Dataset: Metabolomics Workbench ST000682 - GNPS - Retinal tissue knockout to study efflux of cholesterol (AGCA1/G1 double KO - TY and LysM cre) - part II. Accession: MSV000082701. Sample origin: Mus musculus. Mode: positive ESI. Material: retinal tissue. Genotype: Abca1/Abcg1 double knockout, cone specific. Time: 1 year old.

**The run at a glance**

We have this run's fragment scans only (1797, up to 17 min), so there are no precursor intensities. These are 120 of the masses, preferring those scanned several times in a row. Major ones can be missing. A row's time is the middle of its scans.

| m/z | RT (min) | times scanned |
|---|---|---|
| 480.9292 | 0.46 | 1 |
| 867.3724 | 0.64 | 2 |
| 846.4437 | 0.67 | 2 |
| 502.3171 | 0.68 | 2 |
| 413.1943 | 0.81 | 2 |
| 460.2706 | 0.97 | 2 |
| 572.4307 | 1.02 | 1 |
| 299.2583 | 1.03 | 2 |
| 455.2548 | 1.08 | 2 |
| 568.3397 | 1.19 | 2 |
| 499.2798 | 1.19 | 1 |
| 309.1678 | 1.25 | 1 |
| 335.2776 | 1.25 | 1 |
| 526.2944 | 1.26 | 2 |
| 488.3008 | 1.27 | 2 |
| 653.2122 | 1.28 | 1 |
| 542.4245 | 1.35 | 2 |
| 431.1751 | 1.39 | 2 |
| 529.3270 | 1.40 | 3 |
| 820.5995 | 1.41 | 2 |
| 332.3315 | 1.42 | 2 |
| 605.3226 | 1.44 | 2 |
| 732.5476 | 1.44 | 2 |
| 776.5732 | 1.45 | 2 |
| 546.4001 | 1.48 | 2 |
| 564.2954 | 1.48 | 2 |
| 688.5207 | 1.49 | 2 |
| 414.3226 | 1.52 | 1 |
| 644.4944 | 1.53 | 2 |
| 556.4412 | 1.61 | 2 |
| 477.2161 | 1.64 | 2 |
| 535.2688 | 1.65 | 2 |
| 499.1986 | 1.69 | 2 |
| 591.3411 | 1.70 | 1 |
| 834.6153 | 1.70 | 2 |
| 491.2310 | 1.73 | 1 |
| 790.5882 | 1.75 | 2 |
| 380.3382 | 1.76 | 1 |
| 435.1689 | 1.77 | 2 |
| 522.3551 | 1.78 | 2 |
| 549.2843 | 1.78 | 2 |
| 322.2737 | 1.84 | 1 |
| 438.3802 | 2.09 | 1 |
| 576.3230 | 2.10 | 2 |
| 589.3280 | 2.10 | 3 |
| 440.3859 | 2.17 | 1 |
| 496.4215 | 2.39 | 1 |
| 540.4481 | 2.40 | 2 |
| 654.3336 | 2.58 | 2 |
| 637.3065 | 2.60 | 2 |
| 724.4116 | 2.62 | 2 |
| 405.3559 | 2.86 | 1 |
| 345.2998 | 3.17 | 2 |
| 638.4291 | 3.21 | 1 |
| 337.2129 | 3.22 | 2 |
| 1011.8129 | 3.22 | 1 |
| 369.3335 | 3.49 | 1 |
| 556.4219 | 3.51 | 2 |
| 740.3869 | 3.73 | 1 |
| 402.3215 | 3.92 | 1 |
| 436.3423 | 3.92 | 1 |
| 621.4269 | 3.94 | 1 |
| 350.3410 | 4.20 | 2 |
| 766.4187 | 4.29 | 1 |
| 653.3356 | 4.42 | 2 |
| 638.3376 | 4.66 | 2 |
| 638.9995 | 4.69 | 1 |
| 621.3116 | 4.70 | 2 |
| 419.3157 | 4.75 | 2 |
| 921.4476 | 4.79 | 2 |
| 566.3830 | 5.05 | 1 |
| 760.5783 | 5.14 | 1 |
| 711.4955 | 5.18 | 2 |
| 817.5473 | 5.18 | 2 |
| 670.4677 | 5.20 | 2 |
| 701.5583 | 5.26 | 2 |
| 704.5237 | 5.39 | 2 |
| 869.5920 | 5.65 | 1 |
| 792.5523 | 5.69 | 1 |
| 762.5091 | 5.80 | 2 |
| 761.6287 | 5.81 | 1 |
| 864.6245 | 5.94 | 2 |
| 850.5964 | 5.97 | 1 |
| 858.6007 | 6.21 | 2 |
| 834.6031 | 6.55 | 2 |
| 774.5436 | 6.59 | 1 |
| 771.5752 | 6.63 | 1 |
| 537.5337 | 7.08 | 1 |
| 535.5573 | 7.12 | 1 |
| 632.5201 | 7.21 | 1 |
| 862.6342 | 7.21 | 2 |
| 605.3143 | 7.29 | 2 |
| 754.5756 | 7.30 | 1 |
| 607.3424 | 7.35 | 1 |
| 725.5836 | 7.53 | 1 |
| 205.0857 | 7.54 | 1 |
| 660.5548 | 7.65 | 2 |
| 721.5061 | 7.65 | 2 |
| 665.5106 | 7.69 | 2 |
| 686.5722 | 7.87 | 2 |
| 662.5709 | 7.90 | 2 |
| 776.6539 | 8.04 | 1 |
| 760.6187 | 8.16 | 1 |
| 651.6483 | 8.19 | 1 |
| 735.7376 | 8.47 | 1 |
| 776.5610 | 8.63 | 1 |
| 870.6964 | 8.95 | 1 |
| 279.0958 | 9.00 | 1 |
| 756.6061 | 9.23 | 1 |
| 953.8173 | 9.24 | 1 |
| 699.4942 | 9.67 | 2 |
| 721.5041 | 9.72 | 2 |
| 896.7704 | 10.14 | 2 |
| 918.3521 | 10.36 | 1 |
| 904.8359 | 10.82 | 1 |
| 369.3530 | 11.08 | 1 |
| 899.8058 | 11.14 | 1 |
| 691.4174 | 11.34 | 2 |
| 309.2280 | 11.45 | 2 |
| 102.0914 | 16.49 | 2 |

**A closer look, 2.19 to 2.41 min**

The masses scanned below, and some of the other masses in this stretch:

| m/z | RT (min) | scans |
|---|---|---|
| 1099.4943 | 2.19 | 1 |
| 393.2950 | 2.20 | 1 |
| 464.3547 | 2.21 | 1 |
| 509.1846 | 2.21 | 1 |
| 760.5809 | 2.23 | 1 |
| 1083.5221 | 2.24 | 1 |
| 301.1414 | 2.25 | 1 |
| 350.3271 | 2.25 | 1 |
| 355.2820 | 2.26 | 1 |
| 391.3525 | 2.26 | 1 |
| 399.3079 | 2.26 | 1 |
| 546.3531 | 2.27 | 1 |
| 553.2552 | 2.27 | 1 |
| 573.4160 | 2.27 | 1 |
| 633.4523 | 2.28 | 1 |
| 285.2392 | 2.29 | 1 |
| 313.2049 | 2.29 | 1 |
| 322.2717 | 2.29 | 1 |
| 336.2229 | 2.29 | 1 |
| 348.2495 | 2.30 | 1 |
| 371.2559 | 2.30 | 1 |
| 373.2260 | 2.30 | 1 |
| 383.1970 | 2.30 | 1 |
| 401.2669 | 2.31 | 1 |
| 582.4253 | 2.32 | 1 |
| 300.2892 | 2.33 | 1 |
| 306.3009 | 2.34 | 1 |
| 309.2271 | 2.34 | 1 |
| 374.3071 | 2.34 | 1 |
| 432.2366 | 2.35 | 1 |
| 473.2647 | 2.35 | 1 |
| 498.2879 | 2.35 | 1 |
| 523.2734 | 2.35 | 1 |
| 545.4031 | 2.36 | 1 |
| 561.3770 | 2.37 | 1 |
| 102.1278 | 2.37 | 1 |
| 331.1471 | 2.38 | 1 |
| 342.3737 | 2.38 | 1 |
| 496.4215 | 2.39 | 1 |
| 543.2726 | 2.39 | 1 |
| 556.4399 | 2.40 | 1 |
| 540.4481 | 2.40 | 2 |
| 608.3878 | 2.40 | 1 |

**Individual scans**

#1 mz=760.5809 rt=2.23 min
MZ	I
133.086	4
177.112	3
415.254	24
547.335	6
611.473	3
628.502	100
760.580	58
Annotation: Ion formula probably C38H82NO13+. This scan alone may not settle the call.

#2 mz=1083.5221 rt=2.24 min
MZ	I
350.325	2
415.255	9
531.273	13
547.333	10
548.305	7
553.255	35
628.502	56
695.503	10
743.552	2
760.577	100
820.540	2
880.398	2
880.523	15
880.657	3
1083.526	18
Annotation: Ion formula probably C66H76NaO12+. Another ion of the same compound would help confirm this. Some main peaks are unassigned, so the spectrum may be mixed.

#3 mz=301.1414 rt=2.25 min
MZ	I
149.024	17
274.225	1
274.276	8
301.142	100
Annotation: Ion C16H22NaO4+, likely [M+Na]+ of C16H22O4; structure open. (p = 0.76).
Structure candidates for C16H22O4 [M+Na]+, most likely first: Dibutyl phthalate, CCCCOC(=O)c1ccccc1C(=O)OCCCC, p=0.41 | not listed, p=0.59
Peak assignments: m/z 149.024 C8H5O3+ (loss of C8H17NaO) | m/z 301.142 C16H22NaO4+ precursor

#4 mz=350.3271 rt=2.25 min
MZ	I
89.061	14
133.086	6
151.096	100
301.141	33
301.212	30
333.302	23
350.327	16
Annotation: Ion C19H44NO4+, likely [M+NH4]+ of C19H40O4; structure open. (p = 0.95).
Structure candidates for C19H40O4 [M+NH4]+, most likely first: 2-[2-(2-tridecoxyethoxy)ethoxy]ethanol, CCCCCCCCCCCCCOCCOCCOCCO, p=0.50 | not listed, p=0.50
Peak assignments: m/z 151.096 C6H15O4+ (loss of C13H29N) | m/z 333.302 C19H41O4+ (loss of NH3) | m/z 350.327 C19H44NO4+ precursor

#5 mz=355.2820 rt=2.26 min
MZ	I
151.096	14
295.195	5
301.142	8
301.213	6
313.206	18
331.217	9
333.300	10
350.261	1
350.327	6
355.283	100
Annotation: Comes out with scan 4, and the two masses fit one molecule, C19H40O4, as [M+NH4]+ there and [M+Na]+ here. The ion is then C19H40NaO4+.

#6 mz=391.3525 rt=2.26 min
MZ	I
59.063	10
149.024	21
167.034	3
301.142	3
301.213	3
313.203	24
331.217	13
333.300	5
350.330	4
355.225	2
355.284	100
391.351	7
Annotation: The ion is C21H47N2O4+. Another ion of the same compound would help confirm this. Some main peaks are unassigned, so the spectrum may be mixed.

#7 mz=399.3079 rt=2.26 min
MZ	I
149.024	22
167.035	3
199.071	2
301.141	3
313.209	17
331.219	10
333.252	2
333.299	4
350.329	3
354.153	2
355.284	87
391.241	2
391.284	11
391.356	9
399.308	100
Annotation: Ion formula probably C21H44NaO5+.

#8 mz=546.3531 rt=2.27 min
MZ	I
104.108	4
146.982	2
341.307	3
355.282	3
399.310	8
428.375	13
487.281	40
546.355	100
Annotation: A weak lead: LPC 18:0, C26H54NO7P, [M+Na]+. (p = 0.66).
Peak assignments: m/z 146.982 C2H5NaO4P+ | m/z 341.307 C21H41O3+ | m/z 355.282 C19H40NaO4+ (loss of C7H14NO3P) | m/z 428.375 C25H50NO4+ (loss of CH4NaO3P) | m/z 487.281 C23H45NaO7P+ (loss of C3H9N) | m/z 546.355 C26H54NNaO7P+ precursor

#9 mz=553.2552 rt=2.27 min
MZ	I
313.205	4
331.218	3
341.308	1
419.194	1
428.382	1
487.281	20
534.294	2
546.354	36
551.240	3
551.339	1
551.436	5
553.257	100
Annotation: Ion formula probably C33H38NaO6+. Another ion of the same compound would help confirm this.

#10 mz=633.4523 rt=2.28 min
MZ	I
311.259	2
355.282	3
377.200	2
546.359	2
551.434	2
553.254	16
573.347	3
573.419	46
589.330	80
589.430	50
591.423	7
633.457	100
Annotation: Ion formula probably C32H66NaO10+. Another ion of the same compound would help confirm this.

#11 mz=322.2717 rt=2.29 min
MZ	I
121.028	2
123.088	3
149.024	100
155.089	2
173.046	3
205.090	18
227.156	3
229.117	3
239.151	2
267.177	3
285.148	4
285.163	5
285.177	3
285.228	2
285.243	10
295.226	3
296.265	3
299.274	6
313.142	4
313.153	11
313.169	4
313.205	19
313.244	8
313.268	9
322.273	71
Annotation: Ion formula probably C18H37NNaO2+. Another ion of the same compound would help confirm this.

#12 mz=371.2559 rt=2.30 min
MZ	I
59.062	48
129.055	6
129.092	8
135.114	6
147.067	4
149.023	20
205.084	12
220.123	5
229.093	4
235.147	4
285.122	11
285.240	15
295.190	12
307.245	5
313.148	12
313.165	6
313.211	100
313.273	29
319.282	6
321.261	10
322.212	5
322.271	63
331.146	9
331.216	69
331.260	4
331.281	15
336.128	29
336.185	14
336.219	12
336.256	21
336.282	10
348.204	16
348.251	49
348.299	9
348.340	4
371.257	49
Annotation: Appears at about the same time as scan 4, and together they fit one molecule, C19H40O4, as [M+NH4]+ there and [M+K]+ here. That would make the ion C19H40KO4+.

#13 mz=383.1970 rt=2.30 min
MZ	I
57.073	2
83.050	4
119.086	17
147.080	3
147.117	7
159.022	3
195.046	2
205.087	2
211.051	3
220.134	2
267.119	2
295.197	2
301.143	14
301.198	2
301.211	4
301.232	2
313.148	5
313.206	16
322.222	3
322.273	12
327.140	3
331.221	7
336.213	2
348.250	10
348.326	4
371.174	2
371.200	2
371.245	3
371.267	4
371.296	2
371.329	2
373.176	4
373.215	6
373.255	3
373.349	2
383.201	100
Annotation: By mass alone: 147.117 C11H15+, 119.086 C9H11+.

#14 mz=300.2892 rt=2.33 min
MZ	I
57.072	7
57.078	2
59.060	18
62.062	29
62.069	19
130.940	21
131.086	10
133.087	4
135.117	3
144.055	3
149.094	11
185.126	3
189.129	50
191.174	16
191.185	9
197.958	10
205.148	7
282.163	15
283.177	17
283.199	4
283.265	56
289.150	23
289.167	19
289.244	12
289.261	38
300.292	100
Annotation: Ion formula probably C18H38NO2+. Some main peaks are unassigned, so the spectrum may be mixed.

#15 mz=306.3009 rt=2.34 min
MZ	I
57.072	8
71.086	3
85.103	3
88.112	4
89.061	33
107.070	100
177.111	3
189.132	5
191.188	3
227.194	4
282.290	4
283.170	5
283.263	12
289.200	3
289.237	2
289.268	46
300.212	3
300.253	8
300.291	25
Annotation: Ion formula probably C17H40NO3+. This scan alone may not settle the call.

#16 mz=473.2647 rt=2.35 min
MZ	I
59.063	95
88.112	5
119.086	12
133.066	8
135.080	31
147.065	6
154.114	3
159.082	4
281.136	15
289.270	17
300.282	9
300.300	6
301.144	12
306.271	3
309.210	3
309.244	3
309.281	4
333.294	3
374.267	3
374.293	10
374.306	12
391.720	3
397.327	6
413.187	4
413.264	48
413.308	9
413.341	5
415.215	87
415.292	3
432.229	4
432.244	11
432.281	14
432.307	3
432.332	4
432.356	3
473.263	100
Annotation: By mass alone: 119.086 C9H11+, 88.112 C5H14N+.

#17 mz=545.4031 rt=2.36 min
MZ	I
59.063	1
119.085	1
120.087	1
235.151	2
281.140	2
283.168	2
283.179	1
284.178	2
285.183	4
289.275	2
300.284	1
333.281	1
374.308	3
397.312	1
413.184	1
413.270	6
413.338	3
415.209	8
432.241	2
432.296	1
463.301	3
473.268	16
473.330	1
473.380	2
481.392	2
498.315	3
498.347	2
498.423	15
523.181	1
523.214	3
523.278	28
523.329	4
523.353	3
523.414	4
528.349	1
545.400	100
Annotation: Ion formula probably C28H58NaO8+. Another ion of the same compound would help confirm this.

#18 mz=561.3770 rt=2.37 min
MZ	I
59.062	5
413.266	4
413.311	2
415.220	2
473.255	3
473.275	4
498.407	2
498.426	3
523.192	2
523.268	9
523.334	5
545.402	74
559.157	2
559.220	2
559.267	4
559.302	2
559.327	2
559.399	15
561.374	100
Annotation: Ion formula probably C28H58KO8+. Another ion of the same compound would help confirm this.

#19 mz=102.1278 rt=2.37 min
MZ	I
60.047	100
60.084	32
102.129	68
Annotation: Ion formula probably C6H16N+. Some main peaks are unassigned, so the spectrum may be mixed.

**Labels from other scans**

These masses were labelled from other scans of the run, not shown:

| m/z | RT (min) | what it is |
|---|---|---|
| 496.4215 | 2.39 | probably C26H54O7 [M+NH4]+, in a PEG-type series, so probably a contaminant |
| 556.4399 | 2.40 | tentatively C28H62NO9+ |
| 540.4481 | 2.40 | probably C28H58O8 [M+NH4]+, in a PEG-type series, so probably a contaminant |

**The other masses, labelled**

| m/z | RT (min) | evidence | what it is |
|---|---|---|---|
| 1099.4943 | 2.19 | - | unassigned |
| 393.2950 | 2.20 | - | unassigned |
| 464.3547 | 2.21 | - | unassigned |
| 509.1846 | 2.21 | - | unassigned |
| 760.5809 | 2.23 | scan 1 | tentatively C38H82NO13+ |
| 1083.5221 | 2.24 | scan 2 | tentatively C66H76NaO12+ (the spectrum may be mixed) |
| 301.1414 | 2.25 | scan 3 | probably C16H22O4 [M+Na]+ |
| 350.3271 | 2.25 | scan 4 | probably C19H40O4 [M+NH4]+, in a PEG-type series, so probably a contaminant |
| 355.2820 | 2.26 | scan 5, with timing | probably [M+Na]+ of the molecule that gives 350.3271 (C19H40O4), in a PEG-type series, so probably a contaminant |
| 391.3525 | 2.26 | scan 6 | probably C21H47N2O4+ (the spectrum may be mixed) |
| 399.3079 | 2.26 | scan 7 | tentatively C21H44NaO5+ |
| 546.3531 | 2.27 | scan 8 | tentatively LPC 18:0, C26H54NO7P [M+Na]+ |
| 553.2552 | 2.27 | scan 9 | tentatively C33H38NaO6+ |
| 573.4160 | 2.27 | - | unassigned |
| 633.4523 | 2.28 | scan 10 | tentatively C32H66NaO10+ |
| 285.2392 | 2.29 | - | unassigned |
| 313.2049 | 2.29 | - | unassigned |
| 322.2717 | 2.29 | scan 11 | tentatively C18H37NNaO2+ |
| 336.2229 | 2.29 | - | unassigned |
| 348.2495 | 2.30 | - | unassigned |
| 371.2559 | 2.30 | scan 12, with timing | probably [M+K]+ of the molecule that gives 350.3271 (C19H40O4), in a PEG-type series, so probably a contaminant |
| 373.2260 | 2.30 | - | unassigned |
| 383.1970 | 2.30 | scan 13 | unassigned |
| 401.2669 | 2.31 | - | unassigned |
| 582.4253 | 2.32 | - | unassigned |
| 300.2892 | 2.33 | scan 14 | tentatively C18H38NO2+ (the spectrum may be mixed) |
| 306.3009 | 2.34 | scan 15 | tentatively C17H40NO3+, in a PEG-type series, so probably a contaminant |
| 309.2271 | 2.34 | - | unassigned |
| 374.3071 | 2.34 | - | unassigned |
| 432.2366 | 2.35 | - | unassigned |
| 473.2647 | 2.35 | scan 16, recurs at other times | unassigned (perhaps background, or a peak's tail) |
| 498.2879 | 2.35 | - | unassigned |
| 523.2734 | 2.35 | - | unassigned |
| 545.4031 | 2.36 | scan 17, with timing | probably [M+Na]+ of the molecule that gives 540.4481 (C28H58O8), in a PEG-type series, so probably a contaminant |
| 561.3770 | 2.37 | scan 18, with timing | probably [M+K]+ of the molecule that gives 540.4481 (C28H58O8), in a PEG-type series, so probably a contaminant |
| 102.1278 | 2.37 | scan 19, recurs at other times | tentatively C6H16N+ (the spectrum may be mixed) (perhaps background, or a peak's tail) |
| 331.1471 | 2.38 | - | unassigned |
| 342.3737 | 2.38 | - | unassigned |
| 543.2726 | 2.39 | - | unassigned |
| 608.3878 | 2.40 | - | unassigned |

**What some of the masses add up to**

- At 2.25 min, 3 masses probably come from one molecule, C19H40O4, in a PEG-type series, so probably a contaminant: 350.3271 [M+NH4]+, 355.2820 [M+Na]+ and 371.2559 [M+K]+.
- At 2.40 min, 3 masses probably come from one molecule, C28H58O8, in a PEG-type series, so probably a contaminant: 540.4481 [M+NH4]+, 545.4031 [M+Na]+ and 561.3770 [M+K]+.